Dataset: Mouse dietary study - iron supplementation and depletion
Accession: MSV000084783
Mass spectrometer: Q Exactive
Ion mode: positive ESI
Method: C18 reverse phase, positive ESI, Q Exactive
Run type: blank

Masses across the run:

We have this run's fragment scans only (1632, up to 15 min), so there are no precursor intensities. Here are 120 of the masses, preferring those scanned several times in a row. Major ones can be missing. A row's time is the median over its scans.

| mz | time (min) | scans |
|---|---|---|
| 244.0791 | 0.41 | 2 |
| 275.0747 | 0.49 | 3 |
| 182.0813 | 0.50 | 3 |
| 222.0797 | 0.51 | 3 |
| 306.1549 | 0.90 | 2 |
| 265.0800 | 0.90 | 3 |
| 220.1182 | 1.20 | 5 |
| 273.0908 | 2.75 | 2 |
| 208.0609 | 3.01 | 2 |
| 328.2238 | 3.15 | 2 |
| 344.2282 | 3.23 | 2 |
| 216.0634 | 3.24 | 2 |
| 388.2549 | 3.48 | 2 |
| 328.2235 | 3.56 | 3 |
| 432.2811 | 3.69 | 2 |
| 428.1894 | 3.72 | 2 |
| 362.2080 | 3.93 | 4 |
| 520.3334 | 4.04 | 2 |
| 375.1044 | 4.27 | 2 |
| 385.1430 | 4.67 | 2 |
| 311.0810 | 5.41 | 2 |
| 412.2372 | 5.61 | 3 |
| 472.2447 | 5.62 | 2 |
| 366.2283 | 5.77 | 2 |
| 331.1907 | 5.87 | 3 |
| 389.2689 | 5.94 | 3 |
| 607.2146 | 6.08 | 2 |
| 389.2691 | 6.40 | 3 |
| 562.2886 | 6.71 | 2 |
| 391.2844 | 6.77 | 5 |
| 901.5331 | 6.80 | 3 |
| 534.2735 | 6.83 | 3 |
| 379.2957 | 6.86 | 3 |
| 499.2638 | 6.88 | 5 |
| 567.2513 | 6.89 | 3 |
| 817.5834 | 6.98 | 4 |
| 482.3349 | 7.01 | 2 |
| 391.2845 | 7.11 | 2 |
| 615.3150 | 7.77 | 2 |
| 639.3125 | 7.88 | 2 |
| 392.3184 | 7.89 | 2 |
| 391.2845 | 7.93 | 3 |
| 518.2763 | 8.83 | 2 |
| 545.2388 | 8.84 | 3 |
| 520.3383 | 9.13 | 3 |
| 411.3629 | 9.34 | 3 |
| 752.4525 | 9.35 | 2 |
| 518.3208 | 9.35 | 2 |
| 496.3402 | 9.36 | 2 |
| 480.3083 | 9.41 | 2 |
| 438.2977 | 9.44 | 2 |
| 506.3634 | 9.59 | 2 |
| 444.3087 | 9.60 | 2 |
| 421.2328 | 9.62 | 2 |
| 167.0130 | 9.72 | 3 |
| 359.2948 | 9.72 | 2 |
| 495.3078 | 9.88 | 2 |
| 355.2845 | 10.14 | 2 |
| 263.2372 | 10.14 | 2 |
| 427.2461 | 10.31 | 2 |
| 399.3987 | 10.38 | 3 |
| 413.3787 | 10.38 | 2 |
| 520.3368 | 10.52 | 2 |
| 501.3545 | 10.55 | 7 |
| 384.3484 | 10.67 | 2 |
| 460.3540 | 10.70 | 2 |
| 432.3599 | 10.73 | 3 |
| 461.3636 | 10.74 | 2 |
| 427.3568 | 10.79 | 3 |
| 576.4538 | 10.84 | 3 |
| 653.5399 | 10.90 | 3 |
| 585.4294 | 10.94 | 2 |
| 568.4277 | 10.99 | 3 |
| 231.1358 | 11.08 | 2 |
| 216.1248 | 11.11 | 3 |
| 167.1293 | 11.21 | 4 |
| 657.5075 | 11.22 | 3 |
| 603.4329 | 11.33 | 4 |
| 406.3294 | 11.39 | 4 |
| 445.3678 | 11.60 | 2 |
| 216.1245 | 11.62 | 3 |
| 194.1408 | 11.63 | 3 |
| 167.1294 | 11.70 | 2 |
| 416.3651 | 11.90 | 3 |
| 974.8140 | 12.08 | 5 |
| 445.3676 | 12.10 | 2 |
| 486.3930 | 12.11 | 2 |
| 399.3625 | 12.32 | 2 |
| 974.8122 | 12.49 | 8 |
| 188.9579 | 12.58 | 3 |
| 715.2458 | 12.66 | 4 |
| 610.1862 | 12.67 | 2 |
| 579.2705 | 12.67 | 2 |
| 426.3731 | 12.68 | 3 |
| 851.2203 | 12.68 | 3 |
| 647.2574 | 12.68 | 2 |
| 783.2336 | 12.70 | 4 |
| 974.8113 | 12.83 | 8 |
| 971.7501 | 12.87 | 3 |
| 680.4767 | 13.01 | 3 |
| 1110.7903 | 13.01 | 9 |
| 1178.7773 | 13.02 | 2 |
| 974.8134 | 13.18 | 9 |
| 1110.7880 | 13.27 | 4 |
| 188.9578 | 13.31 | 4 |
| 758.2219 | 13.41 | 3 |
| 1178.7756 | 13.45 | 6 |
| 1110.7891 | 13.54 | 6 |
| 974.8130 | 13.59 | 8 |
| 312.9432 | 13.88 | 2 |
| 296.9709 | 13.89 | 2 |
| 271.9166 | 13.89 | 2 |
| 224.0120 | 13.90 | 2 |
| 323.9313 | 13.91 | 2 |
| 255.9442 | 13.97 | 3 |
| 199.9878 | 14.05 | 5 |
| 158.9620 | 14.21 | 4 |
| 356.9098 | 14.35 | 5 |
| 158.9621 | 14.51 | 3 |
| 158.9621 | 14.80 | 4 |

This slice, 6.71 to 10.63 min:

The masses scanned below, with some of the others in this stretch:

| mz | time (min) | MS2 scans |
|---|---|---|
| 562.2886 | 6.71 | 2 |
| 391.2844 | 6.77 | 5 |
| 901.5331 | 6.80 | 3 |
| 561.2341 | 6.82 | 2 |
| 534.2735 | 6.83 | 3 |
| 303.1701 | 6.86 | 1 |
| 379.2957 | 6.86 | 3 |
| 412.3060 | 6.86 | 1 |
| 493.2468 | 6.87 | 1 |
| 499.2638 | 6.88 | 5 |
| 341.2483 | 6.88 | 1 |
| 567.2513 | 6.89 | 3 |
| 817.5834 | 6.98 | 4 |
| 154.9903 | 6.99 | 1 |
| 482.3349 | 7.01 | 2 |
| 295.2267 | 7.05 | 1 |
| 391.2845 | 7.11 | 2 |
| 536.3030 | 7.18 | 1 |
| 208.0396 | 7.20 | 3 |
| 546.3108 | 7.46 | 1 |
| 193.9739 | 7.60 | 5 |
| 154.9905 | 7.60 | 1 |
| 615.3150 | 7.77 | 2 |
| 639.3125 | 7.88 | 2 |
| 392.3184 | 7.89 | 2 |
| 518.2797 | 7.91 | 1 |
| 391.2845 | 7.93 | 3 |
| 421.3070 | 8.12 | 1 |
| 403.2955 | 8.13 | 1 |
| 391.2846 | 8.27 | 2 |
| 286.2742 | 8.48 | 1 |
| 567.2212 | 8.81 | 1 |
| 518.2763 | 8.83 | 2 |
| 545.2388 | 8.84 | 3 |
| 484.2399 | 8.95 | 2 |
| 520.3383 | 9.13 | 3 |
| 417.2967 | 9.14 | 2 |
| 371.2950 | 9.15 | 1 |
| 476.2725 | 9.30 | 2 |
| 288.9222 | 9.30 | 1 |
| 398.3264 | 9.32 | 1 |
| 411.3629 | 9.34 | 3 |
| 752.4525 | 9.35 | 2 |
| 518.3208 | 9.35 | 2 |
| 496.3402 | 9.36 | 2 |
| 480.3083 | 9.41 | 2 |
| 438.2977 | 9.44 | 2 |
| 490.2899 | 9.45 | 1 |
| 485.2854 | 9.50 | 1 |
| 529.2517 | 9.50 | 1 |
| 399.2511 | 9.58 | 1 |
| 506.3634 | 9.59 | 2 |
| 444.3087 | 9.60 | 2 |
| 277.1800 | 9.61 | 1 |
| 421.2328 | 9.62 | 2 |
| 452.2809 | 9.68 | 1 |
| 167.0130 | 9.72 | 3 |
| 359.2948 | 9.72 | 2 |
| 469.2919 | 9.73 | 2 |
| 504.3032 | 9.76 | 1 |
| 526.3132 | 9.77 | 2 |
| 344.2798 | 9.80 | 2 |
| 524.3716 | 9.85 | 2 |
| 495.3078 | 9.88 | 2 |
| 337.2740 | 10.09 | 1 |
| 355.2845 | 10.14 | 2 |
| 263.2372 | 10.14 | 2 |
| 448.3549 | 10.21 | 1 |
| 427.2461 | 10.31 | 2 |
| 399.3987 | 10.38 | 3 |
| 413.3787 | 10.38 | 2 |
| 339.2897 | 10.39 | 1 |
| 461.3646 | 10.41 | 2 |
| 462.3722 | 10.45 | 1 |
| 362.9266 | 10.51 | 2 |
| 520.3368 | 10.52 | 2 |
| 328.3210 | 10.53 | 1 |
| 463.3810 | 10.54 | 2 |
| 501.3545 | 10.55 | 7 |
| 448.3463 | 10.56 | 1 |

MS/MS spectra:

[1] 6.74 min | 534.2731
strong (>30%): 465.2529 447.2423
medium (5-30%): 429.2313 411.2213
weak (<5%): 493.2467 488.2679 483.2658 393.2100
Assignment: Tentative formulas, best first: C25H44NO9S+, score 0.49; C28H41ClN3O5+, score 0.08.

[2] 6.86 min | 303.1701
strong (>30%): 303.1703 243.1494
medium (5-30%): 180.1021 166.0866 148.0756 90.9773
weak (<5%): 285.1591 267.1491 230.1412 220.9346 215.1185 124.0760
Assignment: Tentatively CCC1=C(C)C(=O)NC1=Cc1[nH]c(C)c(CCC(=O)O)c1C or a related isomer (C17H22N2O3, [M+H]+). Likely class: Tetrapyrroles and derivatives.
Peak assignments:
- 124.0760 C7H10NO+
- 148.0756 C9H10NO+
- 166.0866 C9H12NO2+
- 180.1021 C10H14NO2+
- 243.1494 C15H19N2O+ loss of C2H4O2
- 303.1703 C17H23N2O3+ precursor
Possible structures for C17H22N2O3 [M+H]+ (probability):
- CCC1=C(C)C(=O)NC1=Cc1[nH]c(C)c(CCC(=O)O)c1C (0.29)
- CCC1=C(CC)C(=Cc2[nH]cc(CCC(=O)O)c2C)NC1=O (0.05)
- CCC1=C(C)C(=O)NC1=Cc1cc(C)c(CCCC(=O)O)[nH]1 (0.04)
- other (0.62)

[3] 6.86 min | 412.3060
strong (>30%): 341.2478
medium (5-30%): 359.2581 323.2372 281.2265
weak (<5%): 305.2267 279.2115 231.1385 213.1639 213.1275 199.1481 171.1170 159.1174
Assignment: [M+NH4]+ of C23H38O5; best candidate, uncertain: Norcholic acid, CC(CC(=O)O)C1CCC2C3C(O)CC4CC(O)CCC4(C)C3CC(O)C12C. Likely class: Steroids and steroid derivatives.
Peak assignments:
- 281.2265 C21H29+
- 323.2372 C23H31O+
- 341.2478 C23H33O2+
- 359.2581 C23H35O3+ loss of 2 H2O + NH3
Possible structures for C23H38O5 [M+NH4]+ (probability):
- Norcholic acid, CC(CC(=O)O)C1CCC2C3C(O)CC4CC(O)CCC4(C)C3CC(O)C12C (0.53)
- CC(CCC(=O)O)C1CCC2C1C(O)CC1C2C(O)CC2CC(O)CCC21C (0.08)
- CC(CCC(=O)O)C1CCC2C3C(O)CC4CC(O)CCC4C3CC(O)C12C (0.05)
- Noravicholic acid, CC(CC(=O)O)C1C(O)CC2C3C(O)CC4CC(O)CCC4(C)C3CCC21C (0.04)
- CC(CCC(=O)O)C1C(O)CC2C1CCC1C2C(O)CC2CC(O)CCC21C (0.04)
- other (0.26)

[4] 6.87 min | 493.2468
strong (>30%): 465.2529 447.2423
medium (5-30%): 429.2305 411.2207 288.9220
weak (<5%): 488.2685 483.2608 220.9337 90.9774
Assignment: Precursor loses CO to 465.2529, CH2O2 to 447.2423. Tentative formulas, best first: C26H38ClN2O5+, score 0.36.

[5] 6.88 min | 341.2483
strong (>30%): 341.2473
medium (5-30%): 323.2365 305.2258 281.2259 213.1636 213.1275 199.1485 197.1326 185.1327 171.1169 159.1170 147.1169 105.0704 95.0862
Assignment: Ion C23H33O2+, likely [M+H-2H2O]+ of C23H36O4; structure open. Likely class: Steroids and steroid derivatives.
Peak assignments:
- 95.0862 C7H11+
- 105.0704 C8H9+
- 147.1169 C11H15+
- 159.1170 C12H15+
- 171.1169 C13H15+
- 185.1327 C14H17+
- 197.1326 C15H17+
- 199.1485 C15H19+
- 213.1275 C15H17O+
- 213.1636 C16H21+
- 341.2473 C23H33O2+ precursor
Possible structures for C23H36O4 [M+H-2H2O]+ (probability):
- CC(CC(=O)O)C1CCC2C3C=CC4CC(O)CCC4(C)C3CC(O)C12C (0.08)
- CC(CC(=O)O)C1C=CC2C3C(O)CC4CC(O)CCC4(C)C3CCC12C (in silico) (0.03)
- other (0.89)

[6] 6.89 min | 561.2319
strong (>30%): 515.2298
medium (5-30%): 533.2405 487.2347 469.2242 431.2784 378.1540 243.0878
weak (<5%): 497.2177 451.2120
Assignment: Tentative formulas, best first: C29H37O11+, score 0.43.

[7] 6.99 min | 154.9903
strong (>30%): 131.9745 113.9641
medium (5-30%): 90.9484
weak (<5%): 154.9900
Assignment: Likely iron adduct ion: FeC4H7N2O+.

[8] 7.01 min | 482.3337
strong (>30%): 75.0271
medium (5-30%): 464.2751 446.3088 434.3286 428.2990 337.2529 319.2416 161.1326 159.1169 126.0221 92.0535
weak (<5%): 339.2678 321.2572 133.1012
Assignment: Small ions: 161.1326 C12H17+, 159.1169 C12H15+.

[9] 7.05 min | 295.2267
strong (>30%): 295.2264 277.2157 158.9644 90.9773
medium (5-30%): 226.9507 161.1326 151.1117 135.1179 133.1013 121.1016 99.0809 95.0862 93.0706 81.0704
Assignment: Ion C18H31O3+, likely [M+H]+ of C18H30O3; structure open.

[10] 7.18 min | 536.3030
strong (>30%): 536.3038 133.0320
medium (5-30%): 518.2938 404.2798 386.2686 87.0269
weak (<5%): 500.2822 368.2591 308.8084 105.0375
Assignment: Precursor loses H2O to 518.2938. Tentative formulas, best first: C29H46NO6S+, score 0.40; C27H47NNaO6S+, score 0.14.

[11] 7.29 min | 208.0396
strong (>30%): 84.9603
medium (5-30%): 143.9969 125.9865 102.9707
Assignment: Likely calcium adduct ion: CaC7H10N3O2+.

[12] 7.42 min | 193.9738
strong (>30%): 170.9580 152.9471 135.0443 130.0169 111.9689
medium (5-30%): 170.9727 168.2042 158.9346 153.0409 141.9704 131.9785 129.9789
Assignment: Reads as inorganic or metal-containing ion. This scan alone may not settle the call.

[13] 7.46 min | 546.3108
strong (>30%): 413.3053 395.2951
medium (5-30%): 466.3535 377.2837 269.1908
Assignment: Tentative composition C27H48NO8S+.

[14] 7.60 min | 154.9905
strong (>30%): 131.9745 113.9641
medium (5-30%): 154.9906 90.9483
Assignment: Reads as inorganic or metal-containing ion.

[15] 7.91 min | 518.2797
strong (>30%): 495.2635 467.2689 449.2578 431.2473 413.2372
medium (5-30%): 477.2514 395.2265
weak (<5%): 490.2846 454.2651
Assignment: Tentative formulas, best first: C25H44NO8S+, score 0.14.

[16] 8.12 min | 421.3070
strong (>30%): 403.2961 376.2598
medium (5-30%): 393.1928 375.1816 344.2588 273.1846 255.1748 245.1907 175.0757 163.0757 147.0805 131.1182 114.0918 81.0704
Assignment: Ion C24H41N2O4+, likely [M+H]+ of C24H40N2O4; structure open.
Peak assignments:
- 81.0704 C6H9+
- 114.0918 C6H12NO+
- 131.1182 C6H15N2O+
- 147.0805 C10H11O+
- 163.0757 C10H11O2+
- 175.0757 C11H11O2+
- 245.1907 C17H25O+
- 344.2588 C22H34NO2+ loss of C2H7NO2
- 403.2961 C24H39N2O3+ loss of H2O

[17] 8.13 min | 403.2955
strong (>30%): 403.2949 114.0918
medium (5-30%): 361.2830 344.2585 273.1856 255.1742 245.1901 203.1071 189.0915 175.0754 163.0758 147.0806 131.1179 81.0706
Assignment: Appears at about the same time as scan 16, and the two masses fit one molecule, C24H40N2O4, as [M+H]+ there and [M+H-H2O]+ here. So this ion is probably C24H39N2O3+.
Peak assignments:
- 81.0706 C6H9+
- 114.0918 C6H12NO+
- 131.1179 C6H15N2O+
- 147.0806 C10H11O+
- 163.0758 C10H11O2+
- 175.0754 C11H11O2+
- 189.0915 C12H13O2+
- 203.1071 C13H15O2+
- 245.1901 C17H25O+
- 273.1856 C18H25O2+
- 344.2585 C22H34NO2+ loss of C2H5NO
- 403.2949 C24H39N2O3+ precursor

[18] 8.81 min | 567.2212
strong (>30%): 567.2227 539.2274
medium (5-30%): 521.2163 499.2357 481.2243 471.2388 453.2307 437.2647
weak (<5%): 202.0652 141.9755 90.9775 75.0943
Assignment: Precursor loses CO to 539.2274, CH2O2 to 521.2163.

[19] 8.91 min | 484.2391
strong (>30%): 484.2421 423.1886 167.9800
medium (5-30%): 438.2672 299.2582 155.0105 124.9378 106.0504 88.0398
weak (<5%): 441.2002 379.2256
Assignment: Small ions: 106.0504 C3H8NO3+, 88.0398 C3H6NO2+.

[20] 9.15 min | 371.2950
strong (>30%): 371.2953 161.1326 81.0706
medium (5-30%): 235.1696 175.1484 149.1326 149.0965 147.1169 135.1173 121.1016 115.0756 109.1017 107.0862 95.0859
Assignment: [M+H-2H2O]+ of C25H42O4; probably Methyl Deoxycholate, COC(=O)CCC(C)C1CCC2C3CCC4CC(O)CCC4(C)C3CC(O)C12C or a near isomer. Likely class: Steroids and steroid derivatives.
Peak assignments:
- 81.0706 C6H9+
- 95.0859 C7H11+
- 107.0862 C8H11+
- 109.1017 C8H13+
- 115.0756 C6H11O2+
- 121.1016 C9H13+
- 135.1173 C10H15+
- 147.1169 C11H15+
- 149.0965 C10H13O+
- 149.1326 C11H17+
- 161.1326 C12H17+
- 175.1484 C13H19+
- 235.1696 C15H23O2+
- 371.2953 C25H39O2+ precursor
Possible structures (probability):
- Methyl Deoxycholate, COC(=O)CCC(C)C1CCC2C3CCC4CC(O)CCC4(C)C3CC(O)C12C as [M+H-2H2O]+ (0.24)
- COC(=O)CCC(C)C1CCC2C3C(O)CC4CC(O)CCC4(C)C3CCC12C as [M+H-2H2O]+ (0.06)
- COC(=O)CCC(C)C1CCC2C3CCC4C=CCCC4(C)C3CC(O)C12C as [M+H-H2O]+ (0.05)
- COC(=O)CCC(C)C1CCC2C3CCC4CC(O)CCC4(C)C3C(O)CC12C as [M+H-2H2O]+ (0.05)
- CC(CCC(=O)O)C1(C)CCC2C3C(O)CC4CC(O)CCC4(C)C3CCC21C as [M+H-2H2O]+ (0.03)
- other (0.57)

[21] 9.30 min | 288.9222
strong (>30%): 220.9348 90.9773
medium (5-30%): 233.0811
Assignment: Reads as inorganic or metal-containing ion.

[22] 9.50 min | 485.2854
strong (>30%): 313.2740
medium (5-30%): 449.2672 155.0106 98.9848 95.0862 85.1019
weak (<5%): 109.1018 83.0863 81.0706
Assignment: Likely the lipid LPG 16:0 (C22H45O9P, [M+H]+).
Peak assignments:
- 85.1019 C6H13+
- 95.0862 C7H11+
- 98.9848 H4O4P+
- 155.0106 C3H8O5P+
- 313.2740 C19H37O3+
- 449.2672 C22H42O7P+ loss of 2 H2O

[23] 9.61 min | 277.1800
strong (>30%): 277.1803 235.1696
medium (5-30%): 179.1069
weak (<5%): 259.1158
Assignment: Ion C17H25O3+, likely [M+H]+ of C17H24O3; structure open.
Peak assignments:
- 179.1069 C11H15O2+ loss of C6H10O
- 235.1696 C15H23O2+ loss of C2H2O
- 277.1803 C17H25O3+ precursor
Possible structures for C17H24O3 [M+H]+ (probability):
- (3,6-ditert-butyl-2-formylphenyl) acetate, CC(=O)Oc1c(C(C)(C)C)ccc(C(C)(C)C)c1C=O (0.09)
- (2,6-ditert-butyl-4-formylphenyl) acetate, CC(=O)Oc1c(C(C)(C)C)cc(C=O)cc1C(C)(C)C (0.04)
- CC(=O)OC=C1C=C(C(C)(C)C)C(=O)C(C(C)(C)C)=C1 (0.03)
- other (0.84)

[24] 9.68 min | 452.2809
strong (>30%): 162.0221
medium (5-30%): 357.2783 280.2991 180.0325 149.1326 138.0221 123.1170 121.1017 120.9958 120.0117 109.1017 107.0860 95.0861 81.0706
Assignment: [M+H]+ of C25H41NO4S; best candidate, uncertain: CC(=O)NC(CS(=O)CC=C(C)CCC=C(C)CCC=C(C)CCC=C(C)C)C(=O)O.
Peak assignments:
- 81.0706 C6H9+
- 95.0861 C7H11+
- 107.0860 C8H11+
- 109.1017 C8H13+
- 120.0117 C3H6NO2S+
- 120.9958 C3H5O3S+
- 121.1017 C9H13+
- 123.1170 C9H15+
- 138.0221 C3H8NO3S+
- 149.1326 C11H17+
- 162.0221 C5H8NO3S+
- 180.0325 C5H10NO4S+
Possible structures for C25H41NO4S [M+H]+ (probability):
- CC(=O)NC(CS(=O)CC=C(C)CCC=C(C)CCC=C(C)CCC=C(C)C)C(=O)O (0.51)
- other (0.49)

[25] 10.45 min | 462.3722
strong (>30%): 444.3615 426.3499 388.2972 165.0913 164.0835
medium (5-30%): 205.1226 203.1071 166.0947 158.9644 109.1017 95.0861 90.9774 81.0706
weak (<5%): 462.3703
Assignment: Small ions: 109.1017 C8H13+, 95.0861 C7H11+, 81.0706 C6H9+.

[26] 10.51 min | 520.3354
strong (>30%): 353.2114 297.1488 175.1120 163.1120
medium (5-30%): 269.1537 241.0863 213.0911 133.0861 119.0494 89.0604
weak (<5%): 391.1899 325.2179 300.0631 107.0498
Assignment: Small ions: 163.1120 C11H15O+, 133.0861 C6H13O3+, 89.0604 C4H9O2+.

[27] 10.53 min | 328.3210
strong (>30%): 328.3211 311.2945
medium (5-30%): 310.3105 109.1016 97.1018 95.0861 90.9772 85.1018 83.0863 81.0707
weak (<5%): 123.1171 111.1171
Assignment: [M+H]+ of C20H41NO2; probably NAE 18:0, CCCCCCCCCCCCCCCCCC(=O)NCCO or a near isomer. Likely class: Organonitrogen compounds.
Peak assignments:
- 81.0707 C6H9+
- 83.0863 C6H11+
- 85.1018 C6H13+
- 95.0861 C7H11+
- 97.1018 C7H13+
- 109.1016 C8H13+
- 111.1171 C8H15+
- 123.1171 C9H15+
- 310.3105 C20H40NO+ loss of H2O
- 311.2945 C20H39O2+ loss of NH3
- 328.3211 C20H42NO2+ precursor

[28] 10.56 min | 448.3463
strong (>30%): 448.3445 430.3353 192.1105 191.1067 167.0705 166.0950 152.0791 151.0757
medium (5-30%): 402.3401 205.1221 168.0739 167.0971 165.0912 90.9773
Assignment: No confident match or formula.

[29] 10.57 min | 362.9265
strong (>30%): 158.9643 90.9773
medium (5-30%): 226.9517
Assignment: Reads as salt cluster ion.

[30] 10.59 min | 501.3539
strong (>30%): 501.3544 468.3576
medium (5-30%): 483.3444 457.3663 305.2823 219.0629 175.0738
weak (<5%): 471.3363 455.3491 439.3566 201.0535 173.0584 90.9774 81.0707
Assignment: Ion C29H50NaO5+, likely [M+Na]+ of C29H50O5; structure open.
Peak assignments:
- 81.0707 C6H9+
- 173.0584 C9H10NaO2+
- 175.0738 C9H12NaO2+
- 201.0535 C10H10NaO3+
- 219.0629 C10H12NaO4+
- 305.2823 C19H38NaO+
- 439.3566 C28H48NaO2+ loss of CH2O3
- 457.3663 C28H50NaO3+ loss of CO2
- 483.3444 C29H48NaO4+ loss of H2O
- 501.3544 C29H50NaO5+ precursor

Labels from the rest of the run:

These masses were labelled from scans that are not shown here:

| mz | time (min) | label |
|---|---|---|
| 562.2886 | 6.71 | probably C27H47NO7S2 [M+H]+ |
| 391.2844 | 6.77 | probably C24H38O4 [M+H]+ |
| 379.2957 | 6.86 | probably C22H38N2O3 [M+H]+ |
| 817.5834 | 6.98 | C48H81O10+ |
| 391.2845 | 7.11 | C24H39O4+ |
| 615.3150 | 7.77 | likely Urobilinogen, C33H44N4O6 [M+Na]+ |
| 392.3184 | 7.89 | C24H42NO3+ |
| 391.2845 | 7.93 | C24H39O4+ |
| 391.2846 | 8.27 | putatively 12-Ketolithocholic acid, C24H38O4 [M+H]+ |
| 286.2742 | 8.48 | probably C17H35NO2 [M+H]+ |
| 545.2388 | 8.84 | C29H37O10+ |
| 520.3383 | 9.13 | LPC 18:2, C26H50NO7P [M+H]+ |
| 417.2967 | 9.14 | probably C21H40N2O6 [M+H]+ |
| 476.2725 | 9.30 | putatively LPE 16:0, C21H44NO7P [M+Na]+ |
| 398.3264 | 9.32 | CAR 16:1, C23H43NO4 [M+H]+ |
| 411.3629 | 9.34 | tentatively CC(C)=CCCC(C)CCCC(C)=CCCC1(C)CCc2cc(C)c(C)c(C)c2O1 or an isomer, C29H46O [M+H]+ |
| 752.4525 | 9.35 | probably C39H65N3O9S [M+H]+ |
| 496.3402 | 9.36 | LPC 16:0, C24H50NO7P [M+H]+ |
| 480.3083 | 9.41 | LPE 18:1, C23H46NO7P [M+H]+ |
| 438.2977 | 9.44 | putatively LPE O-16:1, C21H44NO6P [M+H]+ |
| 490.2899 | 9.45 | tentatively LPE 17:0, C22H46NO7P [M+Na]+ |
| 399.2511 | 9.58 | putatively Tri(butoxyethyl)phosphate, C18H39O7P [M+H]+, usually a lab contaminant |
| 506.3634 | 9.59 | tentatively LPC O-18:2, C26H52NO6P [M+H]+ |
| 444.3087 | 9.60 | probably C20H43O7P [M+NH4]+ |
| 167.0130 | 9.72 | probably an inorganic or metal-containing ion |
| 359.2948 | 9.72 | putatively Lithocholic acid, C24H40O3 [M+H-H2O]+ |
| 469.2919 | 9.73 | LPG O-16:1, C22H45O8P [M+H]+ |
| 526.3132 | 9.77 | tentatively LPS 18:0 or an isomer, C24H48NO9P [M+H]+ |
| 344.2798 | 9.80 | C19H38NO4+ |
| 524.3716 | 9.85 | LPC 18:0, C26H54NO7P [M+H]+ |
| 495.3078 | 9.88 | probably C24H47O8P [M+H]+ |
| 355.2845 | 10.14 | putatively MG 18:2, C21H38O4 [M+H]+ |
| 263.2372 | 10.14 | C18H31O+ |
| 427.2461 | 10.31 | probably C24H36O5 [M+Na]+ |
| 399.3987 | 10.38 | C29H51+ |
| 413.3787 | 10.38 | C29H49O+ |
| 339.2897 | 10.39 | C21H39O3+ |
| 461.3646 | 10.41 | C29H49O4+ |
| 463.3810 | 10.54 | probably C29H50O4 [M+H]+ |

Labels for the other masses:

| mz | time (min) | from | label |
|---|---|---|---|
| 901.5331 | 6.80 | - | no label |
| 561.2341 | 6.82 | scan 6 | no label |
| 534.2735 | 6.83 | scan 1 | no label |
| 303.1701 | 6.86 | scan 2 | tentatively CCC1=C(C)C(=O)NC1=Cc1[nH]c(C)c(CCC(=O)O)c1C or an isomer, C17H22N2O3 [M+H]+ |
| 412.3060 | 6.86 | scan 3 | tentatively Norcholic acid, C23H38O5 [M+NH4]+ |
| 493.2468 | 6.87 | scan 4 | no label |
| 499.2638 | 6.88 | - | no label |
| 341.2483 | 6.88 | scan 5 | probably C23H36O4 [M+H-2H2O]+ |
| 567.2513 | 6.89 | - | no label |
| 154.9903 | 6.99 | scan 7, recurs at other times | probably an iron adduct ion (perhaps background, or a peak's tail) |
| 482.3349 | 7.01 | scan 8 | no label |
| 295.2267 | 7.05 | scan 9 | probably C18H30O3 [M+H]+ |
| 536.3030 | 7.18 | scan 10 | no label |
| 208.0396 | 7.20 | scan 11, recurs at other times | probably a calcium adduct ion (perhaps background, or a peak's tail) |
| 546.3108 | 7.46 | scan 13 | tentatively C27H48NO8S+ |
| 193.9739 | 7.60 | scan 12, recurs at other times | probably an inorganic or metal-containing ion (perhaps background, or a peak's tail) |
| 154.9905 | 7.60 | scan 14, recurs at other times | probably an inorganic or metal-containing ion (perhaps background, or a peak's tail) |
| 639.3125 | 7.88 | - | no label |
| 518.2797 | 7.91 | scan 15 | no label |
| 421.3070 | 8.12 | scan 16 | probably C24H40N2O4 [M+H]+ |
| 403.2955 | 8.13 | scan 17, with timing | probably [M+H-H2O]+ of the molecule that gives 421.3070 (C24H40N2O4) |
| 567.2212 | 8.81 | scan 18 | no label |
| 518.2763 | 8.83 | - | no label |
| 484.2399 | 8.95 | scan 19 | no label |
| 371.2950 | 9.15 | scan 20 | likely Methyl Deoxycholate or an isomer, C25H42O4 [M+H-2H2O]+ |
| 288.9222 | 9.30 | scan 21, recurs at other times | probably an inorganic or metal-containing ion (perhaps background, or a peak's tail) |
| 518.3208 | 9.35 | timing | probably [M+Na]+ of the molecule that gives 496.3402 (LPC 16:0) |
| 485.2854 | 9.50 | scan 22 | likely LPG 16:0, C22H45O9P [M+H]+ |
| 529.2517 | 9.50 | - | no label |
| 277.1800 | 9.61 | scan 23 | probably C17H24O3 [M+H]+ |
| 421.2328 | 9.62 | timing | probably [M+Na]+ of the molecule that gives 399.2511 (putatively Tri(butoxyethyl)phosphate), usually a lab contaminant |
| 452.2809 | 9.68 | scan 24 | tentatively CC(=O)NC(CS(=O)CC=C(C)CCC=C(C)CCC=C(C)CCC=C(C)C)C(=O)O, C25H41NO4S [M+H]+ |
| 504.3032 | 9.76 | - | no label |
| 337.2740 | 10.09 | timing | probably [M+H-H2O]+ of the molecule that gives 355.2845 (putatively MG 18:2) |
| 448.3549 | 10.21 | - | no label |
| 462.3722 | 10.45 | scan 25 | no label |
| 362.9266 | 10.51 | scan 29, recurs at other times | probably a salt cluster ion (perhaps background, or a peak's tail) |
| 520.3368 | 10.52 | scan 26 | no label |
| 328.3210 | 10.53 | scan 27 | likely NAE 18:0 or an isomer, C20H41NO2 [M+H]+ |
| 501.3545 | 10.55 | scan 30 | probably C29H50O5 [M+Na]+ |
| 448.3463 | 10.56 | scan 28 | no label |

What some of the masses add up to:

- At 8.12 min, 2 masses probably come from one molecule, C24H40N2O4: 421.3070 [M+H]+ and 403.2955 [M+H-H2O]+.
- At 9.36 min, 2 masses probably come from one molecule, LPC 16:0 (C24H50NO7P): 496.3402 [M+H]+ and 518.3208 [M+Na]+.
- At 9.58 min, 2 masses probably come from one molecule, putatively Tri(butoxyethyl)phosphate (C18H39O7P), usually a lab contaminant: 399.2511 [M+H]+ and 421.2328 [M+Na]+.
- At 10.14 min, 2 masses probably come from one molecule, putatively MG 18:2 (C21H38O4): 355.2845 [M+H]+ and 337.2740 [M+H-H2O]+.